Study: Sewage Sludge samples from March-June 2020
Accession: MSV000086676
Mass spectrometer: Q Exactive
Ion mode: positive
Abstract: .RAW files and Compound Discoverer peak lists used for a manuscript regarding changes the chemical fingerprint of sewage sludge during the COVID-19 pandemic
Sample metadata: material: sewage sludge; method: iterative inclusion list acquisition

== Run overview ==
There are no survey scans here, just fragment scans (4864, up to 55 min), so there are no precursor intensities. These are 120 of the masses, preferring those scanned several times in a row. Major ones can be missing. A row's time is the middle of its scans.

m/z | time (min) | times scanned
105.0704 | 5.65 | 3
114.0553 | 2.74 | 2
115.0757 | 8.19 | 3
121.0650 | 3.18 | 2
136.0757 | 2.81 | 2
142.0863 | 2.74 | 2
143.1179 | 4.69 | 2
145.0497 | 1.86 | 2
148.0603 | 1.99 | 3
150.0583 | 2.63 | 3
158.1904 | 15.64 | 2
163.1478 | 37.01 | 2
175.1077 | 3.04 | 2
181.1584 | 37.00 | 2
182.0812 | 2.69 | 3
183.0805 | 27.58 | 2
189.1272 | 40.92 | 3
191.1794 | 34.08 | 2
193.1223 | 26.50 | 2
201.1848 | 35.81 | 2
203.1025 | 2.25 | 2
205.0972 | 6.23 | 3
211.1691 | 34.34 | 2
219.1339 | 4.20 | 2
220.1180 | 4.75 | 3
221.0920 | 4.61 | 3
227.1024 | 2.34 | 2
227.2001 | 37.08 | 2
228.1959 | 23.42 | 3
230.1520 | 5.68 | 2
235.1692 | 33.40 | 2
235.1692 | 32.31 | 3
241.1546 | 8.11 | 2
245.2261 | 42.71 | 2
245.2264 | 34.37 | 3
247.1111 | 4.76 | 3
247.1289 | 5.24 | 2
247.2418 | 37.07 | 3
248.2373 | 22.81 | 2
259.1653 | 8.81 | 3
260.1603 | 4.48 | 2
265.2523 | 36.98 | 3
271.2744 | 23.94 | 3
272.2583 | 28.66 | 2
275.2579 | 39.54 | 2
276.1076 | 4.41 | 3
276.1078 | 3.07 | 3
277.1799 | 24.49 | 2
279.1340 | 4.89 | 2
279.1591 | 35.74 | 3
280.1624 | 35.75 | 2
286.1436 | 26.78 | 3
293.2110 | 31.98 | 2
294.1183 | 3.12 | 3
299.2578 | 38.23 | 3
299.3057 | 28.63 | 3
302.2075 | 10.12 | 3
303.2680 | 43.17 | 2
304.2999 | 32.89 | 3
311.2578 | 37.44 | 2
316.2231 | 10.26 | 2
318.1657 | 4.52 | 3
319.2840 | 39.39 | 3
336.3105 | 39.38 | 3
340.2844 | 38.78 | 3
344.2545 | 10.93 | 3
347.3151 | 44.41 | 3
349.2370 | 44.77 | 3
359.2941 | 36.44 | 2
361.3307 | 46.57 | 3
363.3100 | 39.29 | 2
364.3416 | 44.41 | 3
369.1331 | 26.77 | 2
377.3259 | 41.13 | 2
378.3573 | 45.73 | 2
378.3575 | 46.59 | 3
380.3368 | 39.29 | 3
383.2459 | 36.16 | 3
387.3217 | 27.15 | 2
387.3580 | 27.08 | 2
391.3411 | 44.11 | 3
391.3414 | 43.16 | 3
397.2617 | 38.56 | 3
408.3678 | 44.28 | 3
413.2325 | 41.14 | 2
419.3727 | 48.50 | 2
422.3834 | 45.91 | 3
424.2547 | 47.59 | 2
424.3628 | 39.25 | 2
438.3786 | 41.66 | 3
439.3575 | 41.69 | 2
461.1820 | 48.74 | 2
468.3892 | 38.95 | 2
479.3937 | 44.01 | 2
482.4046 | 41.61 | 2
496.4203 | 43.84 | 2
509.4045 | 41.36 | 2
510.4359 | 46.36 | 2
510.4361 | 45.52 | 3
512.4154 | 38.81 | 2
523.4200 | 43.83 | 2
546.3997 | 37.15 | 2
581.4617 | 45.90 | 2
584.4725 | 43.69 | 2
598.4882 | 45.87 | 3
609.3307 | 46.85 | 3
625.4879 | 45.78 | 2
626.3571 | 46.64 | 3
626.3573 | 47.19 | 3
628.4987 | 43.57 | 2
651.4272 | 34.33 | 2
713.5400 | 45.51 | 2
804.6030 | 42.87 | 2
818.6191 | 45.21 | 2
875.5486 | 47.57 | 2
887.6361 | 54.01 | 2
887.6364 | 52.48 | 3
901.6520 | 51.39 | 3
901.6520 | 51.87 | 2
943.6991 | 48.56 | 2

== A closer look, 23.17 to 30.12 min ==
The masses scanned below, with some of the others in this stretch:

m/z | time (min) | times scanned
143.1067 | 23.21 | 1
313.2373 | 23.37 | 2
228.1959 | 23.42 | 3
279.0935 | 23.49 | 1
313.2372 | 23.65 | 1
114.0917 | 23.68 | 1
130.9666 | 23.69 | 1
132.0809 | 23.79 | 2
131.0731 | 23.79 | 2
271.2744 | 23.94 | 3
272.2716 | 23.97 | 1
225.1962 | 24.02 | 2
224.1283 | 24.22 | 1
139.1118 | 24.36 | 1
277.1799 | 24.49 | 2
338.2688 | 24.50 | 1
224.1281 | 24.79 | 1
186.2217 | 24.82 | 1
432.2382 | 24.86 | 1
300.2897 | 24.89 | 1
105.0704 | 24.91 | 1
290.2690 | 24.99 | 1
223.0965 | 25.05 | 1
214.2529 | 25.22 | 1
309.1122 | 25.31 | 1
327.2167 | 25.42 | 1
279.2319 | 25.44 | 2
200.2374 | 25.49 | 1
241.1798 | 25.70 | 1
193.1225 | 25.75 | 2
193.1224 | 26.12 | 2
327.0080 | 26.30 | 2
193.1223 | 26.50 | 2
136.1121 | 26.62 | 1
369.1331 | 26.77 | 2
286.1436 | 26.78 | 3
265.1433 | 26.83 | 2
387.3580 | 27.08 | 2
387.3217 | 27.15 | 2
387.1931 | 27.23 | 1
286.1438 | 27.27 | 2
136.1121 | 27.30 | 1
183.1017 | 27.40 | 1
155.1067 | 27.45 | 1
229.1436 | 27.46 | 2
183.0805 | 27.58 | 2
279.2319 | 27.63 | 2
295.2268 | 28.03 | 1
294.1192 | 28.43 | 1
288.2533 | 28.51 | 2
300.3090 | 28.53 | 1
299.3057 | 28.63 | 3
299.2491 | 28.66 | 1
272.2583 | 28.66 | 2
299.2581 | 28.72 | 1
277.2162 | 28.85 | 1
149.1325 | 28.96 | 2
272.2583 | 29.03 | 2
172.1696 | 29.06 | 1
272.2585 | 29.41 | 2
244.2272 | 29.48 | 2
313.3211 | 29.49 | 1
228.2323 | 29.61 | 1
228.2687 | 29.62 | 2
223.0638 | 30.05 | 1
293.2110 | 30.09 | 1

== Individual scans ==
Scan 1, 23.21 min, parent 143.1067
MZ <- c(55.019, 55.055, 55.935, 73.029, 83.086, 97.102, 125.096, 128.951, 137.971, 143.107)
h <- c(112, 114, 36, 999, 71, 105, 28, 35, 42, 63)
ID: FA 8:1, C8H14O2, [M+H]+ (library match). Class: fatty acid.
Annotated peaks: 143.107: C8H15O2+ (precursor) | 125.096: C8H13O+ | 97.102: C7H13+ | 83.086: C6H11+ | 73.029: C3H5O2+ | 55.055: C4H7+ | 55.019: C3H3O+

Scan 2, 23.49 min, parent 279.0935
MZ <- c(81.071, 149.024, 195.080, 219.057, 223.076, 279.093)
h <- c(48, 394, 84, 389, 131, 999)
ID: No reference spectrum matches. No confident formula.

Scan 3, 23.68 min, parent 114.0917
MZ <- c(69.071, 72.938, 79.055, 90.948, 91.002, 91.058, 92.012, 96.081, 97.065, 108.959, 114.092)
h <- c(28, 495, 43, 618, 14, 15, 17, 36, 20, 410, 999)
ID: Ion formula probably C6H12NO+. Some main peaks are unassigned, so the spectrum may be mixed.

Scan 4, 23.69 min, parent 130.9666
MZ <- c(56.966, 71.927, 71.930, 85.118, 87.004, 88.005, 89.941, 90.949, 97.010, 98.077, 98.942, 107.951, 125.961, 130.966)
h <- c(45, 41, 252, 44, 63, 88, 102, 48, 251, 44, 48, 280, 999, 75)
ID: Reads as inorganic or metal-containing ion.

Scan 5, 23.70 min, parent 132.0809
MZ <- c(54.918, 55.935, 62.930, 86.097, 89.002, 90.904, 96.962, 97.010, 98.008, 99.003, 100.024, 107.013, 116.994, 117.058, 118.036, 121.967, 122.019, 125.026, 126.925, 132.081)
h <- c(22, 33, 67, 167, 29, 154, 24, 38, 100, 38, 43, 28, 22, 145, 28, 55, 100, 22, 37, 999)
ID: Ion formula probably C9H10N+. The call may need more than this one scan.

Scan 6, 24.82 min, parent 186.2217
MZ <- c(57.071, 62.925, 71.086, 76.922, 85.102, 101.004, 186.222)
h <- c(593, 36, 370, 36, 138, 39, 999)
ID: The ion is C12H28N+. Class: Organonitrogen compounds.
Annotated peaks: 186.222: C12H28N+ (precursor) | 85.102: C6H13+ | 71.086: C5H11+ | 57.071: C4H9+

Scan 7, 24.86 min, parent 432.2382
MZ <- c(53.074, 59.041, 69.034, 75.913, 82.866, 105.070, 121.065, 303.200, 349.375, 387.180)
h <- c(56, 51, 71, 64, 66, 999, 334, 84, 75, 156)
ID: Ion formula probably C24H34NO6+.
Annotated peaks: 121.065: C8H9O+ | 105.070: C8H9+ | 69.034: C4H5O+

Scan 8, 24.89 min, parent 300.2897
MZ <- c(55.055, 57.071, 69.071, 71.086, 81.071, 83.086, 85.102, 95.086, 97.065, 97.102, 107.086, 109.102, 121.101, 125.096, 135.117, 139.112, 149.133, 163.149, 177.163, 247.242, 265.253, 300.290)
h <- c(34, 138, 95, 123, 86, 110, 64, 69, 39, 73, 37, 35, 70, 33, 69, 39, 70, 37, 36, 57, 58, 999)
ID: The ion is C18H38NO2+. Class: Fatty Acyls.
Annotated peaks: 300.290: C18H38NO2+ (precursor) | 247.242: C18H31+ | 163.149: C12H19+ | 149.133: C11H17+ | 139.112: C9H15O+ | 135.117: C10H15+ | 125.096: C8H13O+ | 121.101: C9H13+ | 109.102: C8H13+ | 107.086: C8H11+ | 97.102: C7H13+ | 97.065: C6H9O+ | 95.086: C7H11+ | 85.102: C6H13+ | 83.086: C6H11+ | 81.071: C6H9+ | 71.086: C5H11+ | 69.071: C5H9+ | 57.071: C4H9+ | 55.055: C4H7+

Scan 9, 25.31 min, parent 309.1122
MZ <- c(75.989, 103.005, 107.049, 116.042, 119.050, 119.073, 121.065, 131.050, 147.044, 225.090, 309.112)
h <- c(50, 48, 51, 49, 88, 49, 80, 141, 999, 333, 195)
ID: [M+H]+ of C19H16O4: Bisdemethoxycurcumin, O=C(C=Cc1ccc(O)cc1)CC(=O)C=Cc1ccc(O)cc1. Class: Diarylheptanoids.
Annotated peaks: 309.112: C19H17O4+ (precursor) | 147.044: C9H7O2+ coumaroyl acylium | 131.050: C9H7O+ | 121.065: C8H9O+ | 119.050: C8H7O+ | 107.049: C7H7O+
Ranked candidates for C19H16O4 [M+H]+: Bisdemethoxycurcumin, O=C(C=Cc1ccc(O)cc1)CC(=O)C=Cc1ccc(O)cc1 0.91 | none of these 0.09

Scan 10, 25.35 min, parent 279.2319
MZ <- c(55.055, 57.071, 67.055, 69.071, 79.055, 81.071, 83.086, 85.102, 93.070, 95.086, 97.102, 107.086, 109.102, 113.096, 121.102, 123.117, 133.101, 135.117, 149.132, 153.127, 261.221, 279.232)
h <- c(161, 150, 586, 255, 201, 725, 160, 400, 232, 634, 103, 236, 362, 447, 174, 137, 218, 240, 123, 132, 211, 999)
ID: The ion is C18H31O2+. Class: Fatty Acyls.
Annotated peaks: 279.232: C18H31O2+ (precursor) | 261.221: C18H29O+ | 153.127: C10H17O+ | 149.132: C11H17+ | 135.117: C10H15+ | 133.101: C10H13+ | 123.117: C9H15+ | 121.102: C9H13+ | 113.096: C7H13O+ | 109.102: C8H13+ | 107.086: C8H11+ | 97.102: C7H13+ | 95.086: C7H11+ | 93.070: C7H9+ | 85.102: C6H13+ | 83.086: C6H11+ | 81.071: C6H9+ | 79.055: C6H7+ | 69.071: C5H9+ | 67.055: C5H7+ | 57.071: C4H9+ | 55.055: C4H7+

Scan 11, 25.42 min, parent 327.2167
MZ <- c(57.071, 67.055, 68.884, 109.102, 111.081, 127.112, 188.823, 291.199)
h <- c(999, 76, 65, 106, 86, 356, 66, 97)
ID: The ion is C18H31O5+.
Annotated peaks: 127.112: C8H15O+ | 111.081: C7H11O+ | 109.102: C8H13+ | 67.055: C5H7+ | 57.071: C4H9+

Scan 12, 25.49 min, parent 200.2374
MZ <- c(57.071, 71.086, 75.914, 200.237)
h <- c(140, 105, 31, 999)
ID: The ion is C13H30N+.
Annotated peaks: 200.237: C13H30N+ (precursor) | 71.086: C5H11+ | 57.071: C4H9+

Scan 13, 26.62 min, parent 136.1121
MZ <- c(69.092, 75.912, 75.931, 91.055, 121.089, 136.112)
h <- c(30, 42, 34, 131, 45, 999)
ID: The ion is C9H14N+.
Annotated peaks: 136.112: C9H14N+ (precursor) | 121.089: C8H11N+• | 91.055: C7H7+

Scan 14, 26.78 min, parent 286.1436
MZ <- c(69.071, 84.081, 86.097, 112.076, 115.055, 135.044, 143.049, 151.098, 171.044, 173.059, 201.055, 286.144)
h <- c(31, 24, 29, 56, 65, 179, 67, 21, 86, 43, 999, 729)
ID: The ion is C17H20NO3+.
Annotated peaks: 286.144: C17H20NO3+ (precursor) | 201.055: C12H9O3+ | 171.044: C11H7O2+ | 143.049: C10H7O+ | 135.044: C8H7O2+ | 115.055: C9H7+ | 112.076: C6H10NO+

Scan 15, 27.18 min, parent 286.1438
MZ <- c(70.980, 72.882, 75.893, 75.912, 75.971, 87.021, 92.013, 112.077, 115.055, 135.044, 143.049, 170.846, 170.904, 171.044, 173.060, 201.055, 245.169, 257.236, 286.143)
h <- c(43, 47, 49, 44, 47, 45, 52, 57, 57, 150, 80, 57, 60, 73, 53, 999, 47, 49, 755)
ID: The ion is C17H20NO3+. Class: Benzodioxoles.
Annotated peaks: 286.143: C17H20NO3+ (precursor) | 201.055: C12H9O3+ | 173.060: C11H9O2+ | 171.044: C11H7O2+ | 143.049: C10H7O+ | 135.044: C8H7O2+ | 115.055: C9H7+ | 112.077: C6H10NO+

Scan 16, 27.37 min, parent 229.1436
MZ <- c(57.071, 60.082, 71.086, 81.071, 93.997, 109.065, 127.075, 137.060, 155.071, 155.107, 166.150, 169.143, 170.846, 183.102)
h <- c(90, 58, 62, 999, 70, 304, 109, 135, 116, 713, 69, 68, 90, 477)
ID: C12H21O4+; most likely C12H20O4 as [M+H]+. No structure assigned. Class: Carboxylic acids and derivatives.
Annotated peaks: 183.102: C10H15O3+ | 155.107: C9H15O2+ | 155.071: C8H11O3+ | 127.075: C7H11O2+ | 109.065: C7H9O+ | 81.071: C6H9+ | 71.086: C5H11+ | 57.071: C4H9+
Ranked candidates for C12H20O4 [M+H]+: diethyl cyclohexane-1,4-dicarboxylate, CCOC(=O)C1CCC(C(=O)OCC)CC1 0.07 | Diethyl hexahydrophthalate, CCOC(=O)C1CCCCC1C(=O)OCC 0.06 | diethyl cyclohexane-1,3-dicarboxylate, CCOC(=O)C1CCCC(C(=O)OCC)C1 0.05 | none of these 0.82

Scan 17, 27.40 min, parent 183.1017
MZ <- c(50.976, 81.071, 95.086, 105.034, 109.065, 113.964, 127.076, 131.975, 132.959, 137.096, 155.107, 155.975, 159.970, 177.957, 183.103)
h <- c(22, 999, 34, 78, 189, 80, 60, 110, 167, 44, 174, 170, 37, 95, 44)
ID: The ion is C10H15O3+.
Annotated peaks: 183.103: C10H15O3+ (precursor) | 155.107: C9H15O2+ | 137.096: C9H13O+ | 127.076: C7H11O2+ | 109.065: C7H9O+ | 105.034: C7H5O+ | 81.071: C6H9+

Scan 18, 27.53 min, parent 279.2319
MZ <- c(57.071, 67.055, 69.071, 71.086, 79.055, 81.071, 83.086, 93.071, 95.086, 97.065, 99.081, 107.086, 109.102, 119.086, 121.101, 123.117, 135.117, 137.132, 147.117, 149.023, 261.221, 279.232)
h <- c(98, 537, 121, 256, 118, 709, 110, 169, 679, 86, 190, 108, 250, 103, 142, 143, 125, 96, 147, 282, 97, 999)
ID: The ion is C18H31O2+. Class: Fatty Acyls.
Annotated peaks: 279.232: C18H31O2+ (precursor) | 147.117: C11H15+ | 137.132: C10H17+ | 135.117: C10H15+ | 123.117: C9H15+ | 121.101: C9H13+ | 119.086: C9H11+ | 109.102: C8H13+ | 107.086: C8H11+ | 99.081: C6H11O+ | 97.065: C6H9O+ | 95.086: C7H11+ | 93.071: C7H9+ | 83.086: C6H11+ | 81.071: C6H9+ | 79.055: C6H7+ | 71.086: C5H11+ | 69.071: C5H9+ | 67.055: C5H7+ | 57.071: C4H9+

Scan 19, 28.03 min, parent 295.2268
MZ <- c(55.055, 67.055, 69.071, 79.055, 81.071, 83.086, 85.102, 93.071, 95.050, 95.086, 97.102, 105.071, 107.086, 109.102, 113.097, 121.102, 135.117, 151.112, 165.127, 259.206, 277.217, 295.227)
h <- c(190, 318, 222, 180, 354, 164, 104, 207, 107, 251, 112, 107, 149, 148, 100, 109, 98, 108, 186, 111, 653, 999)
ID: The ion is C18H31O3+.
Annotated peaks: 295.227: C18H31O3+ (precursor) | 277.217: C18H29O2+ | 259.206: C18H27O+ | 165.127: C11H17O+ | 151.112: C10H15O+ | 135.117: C10H15+ | 121.102: C9H13+ | 113.097: C7H13O+ | 109.102: C8H13+ | 107.086: C8H11+ | 105.071: C8H9+ | 97.102: C7H13+ | 95.086: C7H11+ | 95.050: C6H7O+ | 93.071: C7H9+ | 85.102: C6H13+ | 83.086: C6H11+ | 81.071: C6H9+ | 79.055: C6H7+ | 69.071: C5H9+ | 67.055: C5H7+ | 55.055: C4H7+

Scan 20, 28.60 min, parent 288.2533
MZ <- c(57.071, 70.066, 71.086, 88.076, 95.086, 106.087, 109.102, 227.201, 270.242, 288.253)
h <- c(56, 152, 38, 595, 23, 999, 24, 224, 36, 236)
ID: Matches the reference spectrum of Lauryl diethanolamide. Formula C16H33NO3, ion [M+H]+, structure CCCCCCCCCCCC(=O)N(CCO)CCO. Chain, branch and double-bond positions are not determined. Belongs to Lipids and lipid-like molecules / Fatty Acyls.
Annotated peaks: 288.253: C16H34NO3+ (precursor) | 227.201: C14H27O2+ | 109.102: C8H13+ | 106.087: C4H12NO2+ | 95.086: C7H11+ | 88.076: C4H10NO+ | 71.086: C5H11+ | 70.066: C4H8N+ | 57.071: C4H9+

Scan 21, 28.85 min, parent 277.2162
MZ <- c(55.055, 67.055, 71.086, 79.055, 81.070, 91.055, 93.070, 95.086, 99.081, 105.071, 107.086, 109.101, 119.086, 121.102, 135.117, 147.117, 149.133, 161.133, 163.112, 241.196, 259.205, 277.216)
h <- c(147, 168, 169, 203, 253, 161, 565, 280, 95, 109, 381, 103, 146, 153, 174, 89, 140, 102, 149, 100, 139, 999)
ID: [M+H]+ of FA 18:4, C18H28O2; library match, given at the level the spectrum supports.
Annotated peaks: 277.216: C18H29O2+ (precursor) | 241.196: C18H25+ | 163.112: C11H15O+ | 161.133: C12H17+ | 149.133: C11H17+ | 147.117: C11H15+ | 135.117: C10H15+ | 121.102: C9H13+ | 119.086: C9H11+ | 109.101: C8H13+ | 107.086: C8H11+ | 105.071: C8H9+ | 99.081: C6H11O+ | 95.086: C7H11+ | 93.070: C7H9+ | 91.055: C7H7+ | 81.070: C6H9+ | 79.055: C6H7+ | 71.086: C5H11+ | 67.055: C5H7+ | 55.055: C4H7+

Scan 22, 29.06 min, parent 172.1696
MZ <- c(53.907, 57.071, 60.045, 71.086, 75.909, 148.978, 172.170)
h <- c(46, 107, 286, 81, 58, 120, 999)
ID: C10H22NO+; most likely C10H21NO as [M+H]+. No structure assigned.
Annotated peaks: 172.170: C10H22NO+ (precursor) | 71.086: C5H11+ | 60.045: C2H6NO+ | 57.071: C4H9+

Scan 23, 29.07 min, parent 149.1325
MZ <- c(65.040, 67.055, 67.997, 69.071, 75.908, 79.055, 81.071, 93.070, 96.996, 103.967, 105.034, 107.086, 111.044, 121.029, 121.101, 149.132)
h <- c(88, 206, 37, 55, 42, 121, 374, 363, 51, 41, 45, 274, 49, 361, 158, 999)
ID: The ion is C11H17+.
Annotated peaks: 149.132: C11H17+ (precursor) | 121.101: C9H13+ | 107.086: C8H11+ | 93.070: C7H9+ | 81.071: C6H9+ | 79.055: C6H7+ | 69.071: C5H9+ | 67.055: C5H7+ | 65.040: C5H5+

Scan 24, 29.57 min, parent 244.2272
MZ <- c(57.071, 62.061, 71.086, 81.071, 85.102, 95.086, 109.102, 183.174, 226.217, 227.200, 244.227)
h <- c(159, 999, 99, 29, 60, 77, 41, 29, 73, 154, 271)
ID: [M+H]+ of C14H29NO2: N-lauroylethanolamine, CCCCCCCCCCCC(=O)NCCO, or an isomer much like it. Class: Organonitrogen compounds.
Annotated peaks: 244.227: C14H30NO2+ (precursor) | 226.217: C14H28NO+ | 109.102: C8H13+ | 95.086: C7H11+ | 85.102: C6H13+ | 71.086: C5H11+ | 62.061: C2H8NO+ | 57.071: C4H9+

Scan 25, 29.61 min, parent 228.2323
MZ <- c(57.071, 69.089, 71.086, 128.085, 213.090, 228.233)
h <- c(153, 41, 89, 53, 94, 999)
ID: The ion is C14H30NO+.
Annotated peaks: 228.233: C14H30NO+ (precursor) | 71.086: C5H11+ | 57.071: C4H9+

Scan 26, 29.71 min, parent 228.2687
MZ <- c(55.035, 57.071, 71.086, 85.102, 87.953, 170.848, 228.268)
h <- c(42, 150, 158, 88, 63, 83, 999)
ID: The ion is C15H34N+. Class: Organonitrogen compounds.
Annotated peaks: 228.268: C15H34N+ (precursor) | 85.102: C6H13+ | 71.086: C5H11+ | 57.071: C4H9+

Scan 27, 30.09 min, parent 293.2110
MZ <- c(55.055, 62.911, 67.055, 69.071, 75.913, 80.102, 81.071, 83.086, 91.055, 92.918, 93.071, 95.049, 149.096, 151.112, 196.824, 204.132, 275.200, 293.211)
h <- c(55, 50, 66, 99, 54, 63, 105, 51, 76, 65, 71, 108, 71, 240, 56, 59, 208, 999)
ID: The ion is C18H29O3+.
Annotated peaks: 293.211: C18H29O3+ (precursor) | 151.112: C10H15O+ | 149.096: C10H13O+ | 95.049: C6H7O+ | 93.071: C7H9+ | 91.055: C7H7+ | 83.086: C6H11+ | 81.071: C6H9+ | 69.071: C5H9+ | 67.055: C5H7+ | 55.055: C4H7+

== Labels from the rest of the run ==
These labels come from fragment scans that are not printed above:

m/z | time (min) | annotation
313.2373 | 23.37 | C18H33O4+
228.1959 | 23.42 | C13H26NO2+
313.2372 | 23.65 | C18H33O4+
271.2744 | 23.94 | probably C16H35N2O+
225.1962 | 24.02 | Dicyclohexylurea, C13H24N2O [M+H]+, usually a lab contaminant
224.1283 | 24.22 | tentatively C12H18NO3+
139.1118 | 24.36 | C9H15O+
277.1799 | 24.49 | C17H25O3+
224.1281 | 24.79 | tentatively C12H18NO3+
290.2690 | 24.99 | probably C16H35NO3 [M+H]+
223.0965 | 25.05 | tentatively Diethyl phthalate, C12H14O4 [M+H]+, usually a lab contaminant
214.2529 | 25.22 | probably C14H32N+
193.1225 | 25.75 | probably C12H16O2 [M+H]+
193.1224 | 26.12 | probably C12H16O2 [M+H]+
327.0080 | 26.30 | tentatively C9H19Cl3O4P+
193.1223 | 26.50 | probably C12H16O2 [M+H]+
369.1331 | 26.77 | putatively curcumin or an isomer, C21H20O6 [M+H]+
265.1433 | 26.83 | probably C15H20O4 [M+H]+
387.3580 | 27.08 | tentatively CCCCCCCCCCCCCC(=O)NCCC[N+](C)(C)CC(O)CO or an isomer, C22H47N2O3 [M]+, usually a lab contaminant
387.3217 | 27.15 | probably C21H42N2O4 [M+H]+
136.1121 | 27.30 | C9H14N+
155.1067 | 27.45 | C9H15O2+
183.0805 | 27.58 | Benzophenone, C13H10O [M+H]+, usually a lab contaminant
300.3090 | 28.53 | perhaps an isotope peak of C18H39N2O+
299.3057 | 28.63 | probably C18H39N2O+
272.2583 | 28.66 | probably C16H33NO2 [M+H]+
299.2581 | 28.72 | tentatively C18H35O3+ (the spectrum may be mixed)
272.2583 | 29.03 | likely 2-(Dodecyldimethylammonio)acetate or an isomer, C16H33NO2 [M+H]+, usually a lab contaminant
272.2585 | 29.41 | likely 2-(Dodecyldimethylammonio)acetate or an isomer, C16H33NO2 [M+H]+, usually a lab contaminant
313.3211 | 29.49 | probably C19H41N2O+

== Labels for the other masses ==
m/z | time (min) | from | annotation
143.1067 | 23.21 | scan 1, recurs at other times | putatively FA 8:1, C8H14O2 [M+H]+ (perhaps background, or a peak's tail)
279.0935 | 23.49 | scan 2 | not assigned
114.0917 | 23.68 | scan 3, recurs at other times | tentatively C6H12NO+ (the spectrum may be mixed) (perhaps background, or a peak's tail)
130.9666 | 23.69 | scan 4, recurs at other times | probably an inorganic or metal-containing ion (perhaps background, or a peak's tail)
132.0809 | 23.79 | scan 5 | tentatively C9H10N+
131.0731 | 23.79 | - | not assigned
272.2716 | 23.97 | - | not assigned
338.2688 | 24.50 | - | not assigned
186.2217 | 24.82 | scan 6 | C12H28N+
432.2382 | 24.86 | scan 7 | tentatively C24H34NO6+
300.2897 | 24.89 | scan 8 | C18H38NO2+
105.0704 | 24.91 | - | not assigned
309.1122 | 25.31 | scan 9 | Bisdemethoxycurcumin, C19H16O4 [M+H]+
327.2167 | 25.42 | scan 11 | C18H31O5+
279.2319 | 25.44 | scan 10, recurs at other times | C18H31O2+ (perhaps background, or a peak's tail)
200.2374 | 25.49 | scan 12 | C13H30N+
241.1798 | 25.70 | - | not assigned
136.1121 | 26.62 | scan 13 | C9H14N+
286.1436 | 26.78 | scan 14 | C17H20NO3+
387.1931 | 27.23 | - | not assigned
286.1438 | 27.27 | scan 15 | C17H20NO3+
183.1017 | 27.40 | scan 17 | C10H15O3+
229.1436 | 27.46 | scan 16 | probably C12H20O4 [M+H]+
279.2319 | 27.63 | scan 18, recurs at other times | C18H31O2+ (perhaps background, or a peak's tail)
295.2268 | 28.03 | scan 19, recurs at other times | C18H31O3+ (perhaps background, or a peak's tail)
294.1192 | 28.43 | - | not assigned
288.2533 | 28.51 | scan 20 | putatively Lauryl diethanolamide or an isomer, C16H33NO3 [M+H]+, usually a lab contaminant
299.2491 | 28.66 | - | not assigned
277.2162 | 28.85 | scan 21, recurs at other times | putatively FA 18:4, C18H28O2 [M+H]+ (perhaps background, or a peak's tail)
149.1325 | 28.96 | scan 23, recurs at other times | C11H17+ (perhaps background, or a peak's tail)
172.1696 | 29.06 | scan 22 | probably C10H21NO [M+H]+
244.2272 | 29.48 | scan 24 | N-lauroylethanolamine or an isomer, C14H29NO2 [M+H]+
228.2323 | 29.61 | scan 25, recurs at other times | C14H30NO+ (perhaps background, or a peak's tail)
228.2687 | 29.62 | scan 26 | C15H34N+
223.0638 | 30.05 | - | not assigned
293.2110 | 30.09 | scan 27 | C18H29O3+